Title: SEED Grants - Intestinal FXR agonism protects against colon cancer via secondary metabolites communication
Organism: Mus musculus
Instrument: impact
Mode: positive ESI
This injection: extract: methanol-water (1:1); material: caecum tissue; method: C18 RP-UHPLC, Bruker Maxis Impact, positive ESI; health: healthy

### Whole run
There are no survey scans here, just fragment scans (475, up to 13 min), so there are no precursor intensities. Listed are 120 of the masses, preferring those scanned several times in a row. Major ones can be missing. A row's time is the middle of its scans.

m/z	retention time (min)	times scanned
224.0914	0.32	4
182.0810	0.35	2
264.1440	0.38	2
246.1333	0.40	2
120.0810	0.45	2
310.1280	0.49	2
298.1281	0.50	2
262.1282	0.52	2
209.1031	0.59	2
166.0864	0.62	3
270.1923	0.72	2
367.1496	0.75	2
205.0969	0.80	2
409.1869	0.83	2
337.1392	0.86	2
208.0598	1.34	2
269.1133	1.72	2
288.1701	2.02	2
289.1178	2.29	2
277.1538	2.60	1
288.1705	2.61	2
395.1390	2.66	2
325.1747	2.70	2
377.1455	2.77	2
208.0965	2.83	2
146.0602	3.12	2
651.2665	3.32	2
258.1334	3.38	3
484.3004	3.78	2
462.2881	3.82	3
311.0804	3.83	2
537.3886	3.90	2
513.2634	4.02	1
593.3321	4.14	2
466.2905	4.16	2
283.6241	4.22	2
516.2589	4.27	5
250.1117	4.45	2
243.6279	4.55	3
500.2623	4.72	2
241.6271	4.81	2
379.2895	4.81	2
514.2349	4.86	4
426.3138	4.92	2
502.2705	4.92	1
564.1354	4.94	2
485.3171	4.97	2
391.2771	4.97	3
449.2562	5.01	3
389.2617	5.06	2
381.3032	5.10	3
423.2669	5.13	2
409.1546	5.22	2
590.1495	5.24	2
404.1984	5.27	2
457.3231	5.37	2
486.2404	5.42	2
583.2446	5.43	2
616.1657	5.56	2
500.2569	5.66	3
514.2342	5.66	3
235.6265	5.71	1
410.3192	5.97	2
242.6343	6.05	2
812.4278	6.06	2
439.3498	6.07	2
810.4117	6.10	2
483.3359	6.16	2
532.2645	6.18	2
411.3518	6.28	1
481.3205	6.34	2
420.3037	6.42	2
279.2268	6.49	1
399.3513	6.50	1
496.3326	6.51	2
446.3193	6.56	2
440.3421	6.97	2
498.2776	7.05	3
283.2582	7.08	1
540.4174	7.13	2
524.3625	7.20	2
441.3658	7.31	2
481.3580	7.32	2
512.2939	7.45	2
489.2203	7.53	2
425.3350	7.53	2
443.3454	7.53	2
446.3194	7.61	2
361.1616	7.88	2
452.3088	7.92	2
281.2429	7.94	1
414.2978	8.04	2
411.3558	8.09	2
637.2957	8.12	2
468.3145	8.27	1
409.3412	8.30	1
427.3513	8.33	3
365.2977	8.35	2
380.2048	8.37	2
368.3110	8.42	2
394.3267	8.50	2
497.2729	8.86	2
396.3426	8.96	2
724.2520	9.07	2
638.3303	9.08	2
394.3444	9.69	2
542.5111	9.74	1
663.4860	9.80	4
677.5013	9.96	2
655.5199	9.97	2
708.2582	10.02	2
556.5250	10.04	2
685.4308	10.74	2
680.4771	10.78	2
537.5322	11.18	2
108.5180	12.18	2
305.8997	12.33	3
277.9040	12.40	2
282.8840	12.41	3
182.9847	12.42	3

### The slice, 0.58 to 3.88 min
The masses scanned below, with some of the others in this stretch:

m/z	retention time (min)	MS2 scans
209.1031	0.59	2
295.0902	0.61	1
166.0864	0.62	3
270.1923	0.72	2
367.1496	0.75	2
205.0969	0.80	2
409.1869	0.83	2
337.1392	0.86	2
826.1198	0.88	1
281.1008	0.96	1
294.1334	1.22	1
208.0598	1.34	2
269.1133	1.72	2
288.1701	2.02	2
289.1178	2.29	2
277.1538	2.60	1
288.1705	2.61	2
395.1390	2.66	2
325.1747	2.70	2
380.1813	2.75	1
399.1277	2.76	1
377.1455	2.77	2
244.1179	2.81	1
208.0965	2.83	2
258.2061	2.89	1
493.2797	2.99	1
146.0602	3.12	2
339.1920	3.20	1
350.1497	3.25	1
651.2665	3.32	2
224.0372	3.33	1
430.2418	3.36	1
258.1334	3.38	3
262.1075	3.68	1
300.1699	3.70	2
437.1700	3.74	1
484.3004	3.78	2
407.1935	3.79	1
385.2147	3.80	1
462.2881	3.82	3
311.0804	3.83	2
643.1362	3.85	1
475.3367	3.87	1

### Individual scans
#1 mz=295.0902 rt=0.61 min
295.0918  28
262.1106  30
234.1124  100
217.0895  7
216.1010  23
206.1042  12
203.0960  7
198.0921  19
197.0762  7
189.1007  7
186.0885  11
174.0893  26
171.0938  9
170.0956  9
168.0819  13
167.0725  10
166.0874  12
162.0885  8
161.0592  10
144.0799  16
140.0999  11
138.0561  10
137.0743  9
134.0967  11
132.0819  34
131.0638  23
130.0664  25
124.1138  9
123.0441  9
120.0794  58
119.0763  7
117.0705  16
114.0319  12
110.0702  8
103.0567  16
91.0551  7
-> Small ions: 123.0441 C7H7O2+, 117.0705 C9H9+. Formula: undetermined. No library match.

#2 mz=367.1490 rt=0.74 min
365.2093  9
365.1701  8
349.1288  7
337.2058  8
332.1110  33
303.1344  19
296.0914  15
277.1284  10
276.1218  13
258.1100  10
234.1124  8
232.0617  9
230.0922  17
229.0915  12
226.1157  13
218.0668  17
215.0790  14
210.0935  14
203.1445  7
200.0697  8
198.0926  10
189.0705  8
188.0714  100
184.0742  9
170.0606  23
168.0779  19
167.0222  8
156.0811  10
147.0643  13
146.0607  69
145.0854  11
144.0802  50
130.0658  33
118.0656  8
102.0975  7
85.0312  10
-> Likely formula C17H22N2O7 ([M+H]+, ion C17H23N2O7+). Confidence 0.93.
Possible structures for C17H22N2O7 [M+H]+ (probability): 1-beta-D-Glucopyranosyl-L-tryptophan, NC(Cc1cn(C2OC(CO)C(O)C(O)C2O)c2ccccc12)C(=O)O 0.31; O=CC(NC(Cc1c[nH]c2ccccc12)C(=O)O)C(O)C(O)C(O)CO (in silico) 0.04; N-(1-Deoxy-1-fructosyl)tryptophan, O=C(O)C(Cc1c[nH]c2ccccc12)NCC1(O)OC(CO)C(O)C1O 0.04; NC(Cc1c[nH]c2ccccc12)C(=O)OC1C(O)OC(CO)C(O)C1O 0.03; not listed 0.58
Peak formulas, by exact mass: 118.0656 C8H8N+; 130.0658 C9H8N+; 144.0802 C10H10N+; 146.0607 C9H8NO+; 156.0811 C11H10N+; 168.0779 C9H12O3+•; 170.0606 C11H8NO+; 188.0714 C11H10NO2+; 189.0705 C15H9+; 215.0790 C9H13NO5+•; 218.0668 C8H12NO6+; 234.1124 C13H16NO3+; 296.0914 C17H14NO4+; 303.1344 C16H19N2O4+

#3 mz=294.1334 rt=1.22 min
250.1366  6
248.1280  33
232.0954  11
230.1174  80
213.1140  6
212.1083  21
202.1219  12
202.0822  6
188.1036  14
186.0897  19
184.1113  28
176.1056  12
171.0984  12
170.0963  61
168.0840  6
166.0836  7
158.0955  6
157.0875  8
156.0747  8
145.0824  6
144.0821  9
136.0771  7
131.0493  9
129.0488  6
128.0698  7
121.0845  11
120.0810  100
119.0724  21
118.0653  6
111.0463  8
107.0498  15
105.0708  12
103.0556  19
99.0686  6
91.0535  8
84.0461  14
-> Likely formula C15H19NO5 ([M+H]+, ion C15H20NO5+). Confidence 0.96. Class: Carboxylic acids and derivatives.
Possible structures for C15H19NO5 [M+H]+ (probability): CC(=O)C(CCC(=O)O)NC(Cc1ccccc1)C(=O)O (in silico) 0.17; not listed 0.83
Peak formulas, by exact mass: 91.0535 C7H7+; 105.0708 C8H9+; 107.0498 C7H7O+; 118.0653 C8H8N+; 119.0724 C8H9N+•; 120.0810 C8H10N+; 128.0698 C6H10NO2+; 131.0493 C9H7O+; 170.0963 C12H12N+; 184.1113 C13H14N+; 202.1219 C13H16NO+; 230.1174 C14H16NO2+; 248.1280 C14H18NO3+

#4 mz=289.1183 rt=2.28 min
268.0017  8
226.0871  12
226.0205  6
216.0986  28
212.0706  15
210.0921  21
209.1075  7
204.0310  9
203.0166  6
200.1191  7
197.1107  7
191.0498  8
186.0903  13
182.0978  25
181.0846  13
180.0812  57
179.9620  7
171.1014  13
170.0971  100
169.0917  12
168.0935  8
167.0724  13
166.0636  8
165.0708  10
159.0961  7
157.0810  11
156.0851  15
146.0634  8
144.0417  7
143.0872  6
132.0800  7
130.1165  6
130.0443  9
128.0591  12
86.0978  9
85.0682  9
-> Likely formula C15H16N2O4 ([M+H]+, ion C15H17N2O4+). Confidence 0.77.
Possible structures for C15H16N2O4 [M+H]+ (probability): O=C(O)CCC1NC(C(=O)O)Cc2c1[nH]c1ccccc21 0.15; O=C(O)CCC1(C(=O)O)NCCc2c1[nH]c1ccccc21 0.03; Cc1cc(-n2cccc2C(=O)O)ccc1CC(N)C(=O)O 0.03; not listed 0.79
Peak formulas, by exact mass: 132.0800 C9H10N+; 165.0708 C13H9+; 167.0724 C12H9N+•; 170.0971 C12H12N+; 180.0812 C13H10N+; 209.1075 C14H13N2+; 210.0921 C14H12NO+; 212.0706 C13H10NO2+; 226.0871 C14H12NO2+

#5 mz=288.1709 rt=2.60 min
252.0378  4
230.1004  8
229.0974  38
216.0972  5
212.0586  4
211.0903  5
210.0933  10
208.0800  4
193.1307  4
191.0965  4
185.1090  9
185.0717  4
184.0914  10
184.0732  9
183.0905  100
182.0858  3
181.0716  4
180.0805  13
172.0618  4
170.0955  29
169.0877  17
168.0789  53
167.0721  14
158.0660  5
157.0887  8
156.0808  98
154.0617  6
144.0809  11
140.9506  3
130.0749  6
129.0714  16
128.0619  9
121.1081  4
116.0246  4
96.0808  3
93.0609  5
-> Best ion formula, uncertain: C16H22N3O2+. This scan alone may not settle the call.

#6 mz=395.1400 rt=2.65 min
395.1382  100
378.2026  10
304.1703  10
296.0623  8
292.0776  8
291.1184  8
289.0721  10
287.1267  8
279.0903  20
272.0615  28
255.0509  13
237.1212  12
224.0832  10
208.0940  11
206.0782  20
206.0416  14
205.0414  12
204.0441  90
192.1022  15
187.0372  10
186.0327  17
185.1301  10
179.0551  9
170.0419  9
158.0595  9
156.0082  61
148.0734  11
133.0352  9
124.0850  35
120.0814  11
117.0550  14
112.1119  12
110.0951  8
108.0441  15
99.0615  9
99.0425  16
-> Small ions: 120.0814 C8H10N+, 117.0550 C5H9O3+, 112.1119 C7H14N+. Formula: undetermined. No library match.

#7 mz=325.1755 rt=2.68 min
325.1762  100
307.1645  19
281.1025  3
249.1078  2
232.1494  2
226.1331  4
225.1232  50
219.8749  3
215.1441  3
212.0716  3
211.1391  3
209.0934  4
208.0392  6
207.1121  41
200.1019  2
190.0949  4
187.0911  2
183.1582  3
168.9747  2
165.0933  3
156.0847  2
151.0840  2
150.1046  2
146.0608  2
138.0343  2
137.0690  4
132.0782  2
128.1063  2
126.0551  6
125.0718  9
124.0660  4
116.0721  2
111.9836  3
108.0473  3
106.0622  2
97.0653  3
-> Best ion formula, uncertain: C16H25N2O5+. Confidence 0.56.
Possible structures for C16H24N2O5 [M+H]+ (probability): Z-DAP(BOC)-OL, CC(C)(C)OC(=O)NCC(CO)NC(=O)OCc1ccccc1 0.15; CC(C)(C)OC(=O)NC(CO)CNC(=O)OCc1ccccc1 0.08; not listed 0.77
Peak formulas, by exact mass: 97.0653 C6H9O+; 125.0718 C6H9N2O+; 126.0551 C6H8NO2+; 128.1063 C7H14NO+; 146.0608 C9H8NO+; 207.1121 C11H15N2O2+; 212.0716 C13H10NO2+; 215.1441 C15H19O+; 225.1232 C11H17N2O3+; 307.1645 C16H23N2O4+; 325.1762 precursor

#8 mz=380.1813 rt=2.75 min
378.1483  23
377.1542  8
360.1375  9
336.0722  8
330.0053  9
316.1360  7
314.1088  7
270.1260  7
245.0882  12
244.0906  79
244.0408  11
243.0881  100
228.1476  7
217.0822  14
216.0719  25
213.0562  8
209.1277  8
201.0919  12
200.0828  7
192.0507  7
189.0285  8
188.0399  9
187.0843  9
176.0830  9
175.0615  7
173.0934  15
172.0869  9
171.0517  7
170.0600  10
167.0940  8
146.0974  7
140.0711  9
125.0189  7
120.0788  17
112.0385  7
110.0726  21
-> Small ions: 172.0869 C10H10N3+, 140.0711 C7H10NO2+. Formula: undetermined. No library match.

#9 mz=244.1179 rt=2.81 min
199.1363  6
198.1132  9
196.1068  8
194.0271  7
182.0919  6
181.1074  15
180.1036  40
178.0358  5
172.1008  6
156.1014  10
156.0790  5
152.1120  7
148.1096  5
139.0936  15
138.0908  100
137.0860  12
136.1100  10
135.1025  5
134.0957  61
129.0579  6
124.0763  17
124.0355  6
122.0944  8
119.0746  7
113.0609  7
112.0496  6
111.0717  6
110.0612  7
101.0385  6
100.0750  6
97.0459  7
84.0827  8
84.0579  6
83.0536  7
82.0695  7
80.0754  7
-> Composition C11H18NO5+; not identified further. Confidence 0.92.
Possible structures for C11H17NO5 [M+H]+ (probability): CC(C)C1OCN2C(=O)C(C)C(O)C12C(=O)O 0.06; CC(=O)NC(CC1(O)CC=CCC1O)C(=O)O (in silico) 0.05; not listed 0.89
Peak formulas, by exact mass: 100.0750 C5H10NO+; 101.0385 C8H5+; 124.0763 C7H10NO+; 134.0957 C9H12N+; 135.1025 C6H15O3+; 138.0908 C8H12NO+; 156.1014 C8H14NO2+; 198.1132 C10H16NO3+

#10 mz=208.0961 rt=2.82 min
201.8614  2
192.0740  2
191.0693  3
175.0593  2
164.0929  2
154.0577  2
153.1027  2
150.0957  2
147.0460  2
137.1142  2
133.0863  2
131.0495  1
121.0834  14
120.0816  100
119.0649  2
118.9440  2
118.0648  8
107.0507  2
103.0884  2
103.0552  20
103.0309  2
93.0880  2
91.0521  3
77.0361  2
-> Likely formula C11H13NO3 ([M+H]+, ion C11H14NO3+). This scan alone may not settle the call. Confidence 0.91.
Possible structures for C11H13NO3 [M+H]+ (probability): N-acetylphenylalanine, CC(=O)NC(Cc1ccccc1)C(=O)O 0.16; not listed 0.84
Peak formulas, by exact mass: 103.0552 C8H7+; 118.0648 C8H8N+; 120.0816 C8H10N+

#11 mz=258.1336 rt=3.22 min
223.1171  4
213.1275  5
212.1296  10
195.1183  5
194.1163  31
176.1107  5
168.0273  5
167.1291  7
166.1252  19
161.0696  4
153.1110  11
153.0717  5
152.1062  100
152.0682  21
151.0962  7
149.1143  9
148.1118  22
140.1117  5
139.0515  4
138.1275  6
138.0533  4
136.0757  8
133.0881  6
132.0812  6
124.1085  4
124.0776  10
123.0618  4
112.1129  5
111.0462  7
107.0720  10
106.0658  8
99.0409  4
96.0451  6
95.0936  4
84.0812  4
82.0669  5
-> Best ion formula, uncertain: C12H20NO5+. This scan alone may not settle the call. Confidence 0.87.
Peak formulas, by exact mass: 84.0812 C5H10N+; 96.0451 C5H6NO+; 106.0658 C7H8N+; 112.1129 C7H14N+; 132.0812 C9H10N+; 136.0757 C8H10NO+; 138.1275 C9H16N+; 148.1118 C10H14N+; 151.0962 C6H15O4+; 152.1062 C9H14NO+

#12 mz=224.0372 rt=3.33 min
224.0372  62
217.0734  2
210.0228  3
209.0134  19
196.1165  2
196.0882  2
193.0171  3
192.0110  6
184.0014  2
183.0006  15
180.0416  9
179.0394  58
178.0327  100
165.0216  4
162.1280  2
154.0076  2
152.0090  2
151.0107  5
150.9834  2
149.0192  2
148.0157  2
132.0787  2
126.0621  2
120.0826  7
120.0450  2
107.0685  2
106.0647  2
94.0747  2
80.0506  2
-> Likely formula C10H9NO3S ([M+H]+, ion C10H10NO3S+). Confidence 0.96.
Peak formulas, by exact mass: 178.0327 C9H8NOS+; 179.0394 C9H9NOS+•; 192.0110 C9H6NO2S+; 209.0134 C9H7NO3S+•; 224.0372 precursor

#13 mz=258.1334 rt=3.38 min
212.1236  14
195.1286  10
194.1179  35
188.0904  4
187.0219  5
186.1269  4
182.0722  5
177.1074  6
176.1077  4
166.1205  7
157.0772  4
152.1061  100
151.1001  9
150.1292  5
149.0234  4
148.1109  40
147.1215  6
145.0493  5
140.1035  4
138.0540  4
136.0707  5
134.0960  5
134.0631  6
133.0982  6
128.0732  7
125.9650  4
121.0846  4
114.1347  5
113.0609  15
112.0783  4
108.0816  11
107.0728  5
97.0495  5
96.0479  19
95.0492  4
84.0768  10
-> Best ion formula, uncertain: C12H20NO5+. Confidence 0.79.
Peak formulas, by exact mass: 108.0816 C7H10N+; 134.0960 C9H12N+; 145.0493 C6H9O4+; 152.1061 C9H14NO+; 194.1179 C11H16NO2+

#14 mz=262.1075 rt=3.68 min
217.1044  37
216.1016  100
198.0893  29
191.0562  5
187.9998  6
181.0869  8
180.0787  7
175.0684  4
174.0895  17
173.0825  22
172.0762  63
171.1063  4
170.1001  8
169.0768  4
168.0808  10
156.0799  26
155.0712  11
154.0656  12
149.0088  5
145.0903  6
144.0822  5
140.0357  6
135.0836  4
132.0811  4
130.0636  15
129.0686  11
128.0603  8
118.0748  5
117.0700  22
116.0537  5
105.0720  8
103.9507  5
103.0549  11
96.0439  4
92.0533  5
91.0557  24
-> Composition C14H16NO4+; not identified further. Confidence 0.92.
Peak formulas, by exact mass: 96.0439 C5H6NO+; 103.0549 C8H7+; 117.0700 C9H9+; 132.0811 C9H10N+; 154.0656 C11H8N+; 155.0712 C8H11O3+; 156.0799 C11H10N+; 168.0808 C12H10N+; 172.0762 C11H10NO+; 181.0869 C10H13O3+; 198.0893 C10H14O4+•; 216.1016 C13H14NO2+

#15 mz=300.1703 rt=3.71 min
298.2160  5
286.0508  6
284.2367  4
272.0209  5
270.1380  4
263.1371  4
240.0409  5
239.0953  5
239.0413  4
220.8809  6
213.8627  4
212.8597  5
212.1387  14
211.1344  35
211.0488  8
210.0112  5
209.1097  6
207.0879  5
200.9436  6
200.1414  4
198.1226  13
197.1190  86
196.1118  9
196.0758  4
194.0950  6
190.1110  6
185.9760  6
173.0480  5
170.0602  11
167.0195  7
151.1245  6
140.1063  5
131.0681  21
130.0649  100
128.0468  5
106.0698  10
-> Likely formula C17H21N3O2 ([M+H]+, ion C17H22N3O2+).

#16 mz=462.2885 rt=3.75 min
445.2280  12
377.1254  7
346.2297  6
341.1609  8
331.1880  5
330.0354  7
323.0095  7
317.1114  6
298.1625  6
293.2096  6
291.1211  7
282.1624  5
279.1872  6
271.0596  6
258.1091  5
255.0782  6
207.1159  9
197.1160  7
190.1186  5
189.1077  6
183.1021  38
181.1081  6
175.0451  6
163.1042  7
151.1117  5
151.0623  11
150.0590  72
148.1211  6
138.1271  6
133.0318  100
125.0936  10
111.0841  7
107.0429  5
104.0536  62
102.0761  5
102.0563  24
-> Best ion formula, uncertain: C23H44NO6S+. This scan alone may not settle the call. Confidence 0.78.
Peak formulas, by exact mass: 104.0536 C4H10NS+; 133.0318 C5H9O2S+; 138.1271 C9H16N+; 150.0590 C5H12NO2S+; 151.1117 C10H15O+; 181.1081 C7H17O5+; 183.1021 C10H15O3+

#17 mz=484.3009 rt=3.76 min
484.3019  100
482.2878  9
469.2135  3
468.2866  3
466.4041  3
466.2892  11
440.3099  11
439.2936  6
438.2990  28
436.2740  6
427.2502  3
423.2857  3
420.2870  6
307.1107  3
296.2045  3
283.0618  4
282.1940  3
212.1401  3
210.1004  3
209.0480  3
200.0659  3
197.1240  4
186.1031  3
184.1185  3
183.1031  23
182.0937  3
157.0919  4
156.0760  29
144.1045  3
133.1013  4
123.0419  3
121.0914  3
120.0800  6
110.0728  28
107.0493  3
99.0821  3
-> Losses from the precursor: CH2O2 + H2O to 420.2870. Small ions: 133.1013 C10H13+, 107.0493 C7H7O+. Formula: undetermined. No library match.

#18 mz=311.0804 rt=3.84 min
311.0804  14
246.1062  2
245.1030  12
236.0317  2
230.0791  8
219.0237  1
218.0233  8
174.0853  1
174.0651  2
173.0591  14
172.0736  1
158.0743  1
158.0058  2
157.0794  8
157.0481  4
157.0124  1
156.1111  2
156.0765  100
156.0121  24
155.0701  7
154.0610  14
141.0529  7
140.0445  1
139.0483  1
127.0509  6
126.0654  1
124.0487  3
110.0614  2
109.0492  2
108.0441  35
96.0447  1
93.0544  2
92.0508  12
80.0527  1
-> [M+H]+ of C12H14N4O4S, probably Sulfadimethoxine, COc1cc(NS(=O)(=O)c2ccc(N)cc2)nc(OC)n1. Confidence 0.78. Class: Benzene and substituted derivatives.
Possible structures for C12H14N4O4S [M+H]+ (probability): Sulfadimethoxine, COc1cc(NS(=O)(=O)c2ccc(N)cc2)nc(OC)n1 0.78; sulphamoprine, COc1cc(OC)nc(NS(=O)(=O)c2ccc(N)cc2)n1 0.09; Sulfadoxine, COc1ncnc(NS(=O)(=O)c2ccc(N)cc2)c1OC 0.05; not listed 0.08
Peak formulas, by exact mass: 108.0441 C6H6NO+; 127.0509 C5H7N2O2+; 154.0610 C6H8N3O2+; 155.0701 C8H11O3+; 156.0121 C6H6NO2S+; 156.0765 C6H10N3O2+; 218.0233 C6H8N3O4S+; 245.1030 C12H13N4O2+; 311.0804 precursor

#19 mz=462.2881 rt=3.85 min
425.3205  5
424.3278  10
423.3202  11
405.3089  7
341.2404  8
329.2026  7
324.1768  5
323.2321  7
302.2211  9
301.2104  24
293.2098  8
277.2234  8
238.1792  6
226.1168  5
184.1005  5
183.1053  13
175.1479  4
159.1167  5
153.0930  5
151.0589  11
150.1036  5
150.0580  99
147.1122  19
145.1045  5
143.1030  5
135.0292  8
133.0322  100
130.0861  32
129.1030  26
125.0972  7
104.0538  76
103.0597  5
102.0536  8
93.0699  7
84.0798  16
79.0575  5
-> Best ion formula, uncertain: C23H44NO6S+. This scan alone may not settle the call. Confidence 0.78.
Peak formulas, by exact mass: 84.0798 C5H10N+; 93.0699 C7H9+; 104.0538 C4H10NS+; 130.0861 C6H12NO2+; 133.0322 C5H9O2S+; 135.0292 C4H7O5+; 145.1045 C8H17S+; 150.0580 C5H12NO2S+; 159.1167 C12H15+; 175.1479 C13H19+; 183.1053 C13H13N+•; 238.1792 C14H24NO2+

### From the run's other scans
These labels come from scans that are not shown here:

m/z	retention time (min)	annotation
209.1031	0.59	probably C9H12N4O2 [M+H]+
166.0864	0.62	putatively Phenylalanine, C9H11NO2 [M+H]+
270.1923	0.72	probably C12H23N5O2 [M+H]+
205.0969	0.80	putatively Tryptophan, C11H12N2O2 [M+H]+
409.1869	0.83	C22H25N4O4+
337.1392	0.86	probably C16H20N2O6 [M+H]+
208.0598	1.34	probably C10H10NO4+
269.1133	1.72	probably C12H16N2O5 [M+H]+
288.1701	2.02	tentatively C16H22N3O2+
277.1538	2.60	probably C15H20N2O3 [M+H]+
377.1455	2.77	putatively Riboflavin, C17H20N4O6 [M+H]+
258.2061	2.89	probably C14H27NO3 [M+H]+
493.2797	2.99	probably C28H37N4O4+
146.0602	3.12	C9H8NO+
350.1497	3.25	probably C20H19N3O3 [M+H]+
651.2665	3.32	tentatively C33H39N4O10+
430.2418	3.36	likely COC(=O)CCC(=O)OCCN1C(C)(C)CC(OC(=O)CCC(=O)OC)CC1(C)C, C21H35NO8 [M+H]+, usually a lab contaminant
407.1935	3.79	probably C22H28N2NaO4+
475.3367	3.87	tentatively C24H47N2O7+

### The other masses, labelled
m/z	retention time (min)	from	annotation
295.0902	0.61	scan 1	no label
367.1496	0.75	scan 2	probably C17H22N2O7 [M+H]+
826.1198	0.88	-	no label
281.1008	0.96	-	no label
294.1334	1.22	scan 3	probably C15H19NO5 [M+H]+
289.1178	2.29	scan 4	probably C15H16N2O4 [M+H]+
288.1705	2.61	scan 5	tentatively C16H22N3O2+
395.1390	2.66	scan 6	no label
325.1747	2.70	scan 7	tentatively C16H25N2O5+
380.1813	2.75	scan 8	no label
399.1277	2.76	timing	probably [M+Na]+ of the molecule that gives 377.1455 (putatively Riboflavin)
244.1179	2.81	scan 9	C11H18NO5+
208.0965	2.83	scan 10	probably C11H13NO3 [M+H]+
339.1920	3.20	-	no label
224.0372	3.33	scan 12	probably C10H9NO3S [M+H]+
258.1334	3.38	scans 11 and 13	tentatively C12H20NO5+
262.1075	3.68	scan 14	C14H16NO4+
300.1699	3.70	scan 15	probably C17H21N3O2 [M+H]+
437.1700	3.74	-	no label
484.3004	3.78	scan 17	no label
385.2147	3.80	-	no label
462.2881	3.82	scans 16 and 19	tentatively C23H44NO6S+
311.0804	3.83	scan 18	likely Sulfadimethoxine, C12H14N4O4S [M+H]+, often an added standard
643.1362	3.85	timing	probably [2M+Na]+ of the molecule that gives 311.0804 (likely Sulfadimethoxine), often an added standard

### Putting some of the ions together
- At 2.77 min, 2 masses probably come from one molecule, putatively Riboflavin (C17H20N4O6): 377.1455 [M+H]+ and 399.1277 [M+Na]+.
- At 3.83 min, 2 masses probably come from one molecule, likely Sulfadimethoxine (C12H14N4O4S), often an added standard: 311.0804 [M+H]+ and 643.1362 [2M+Na]+.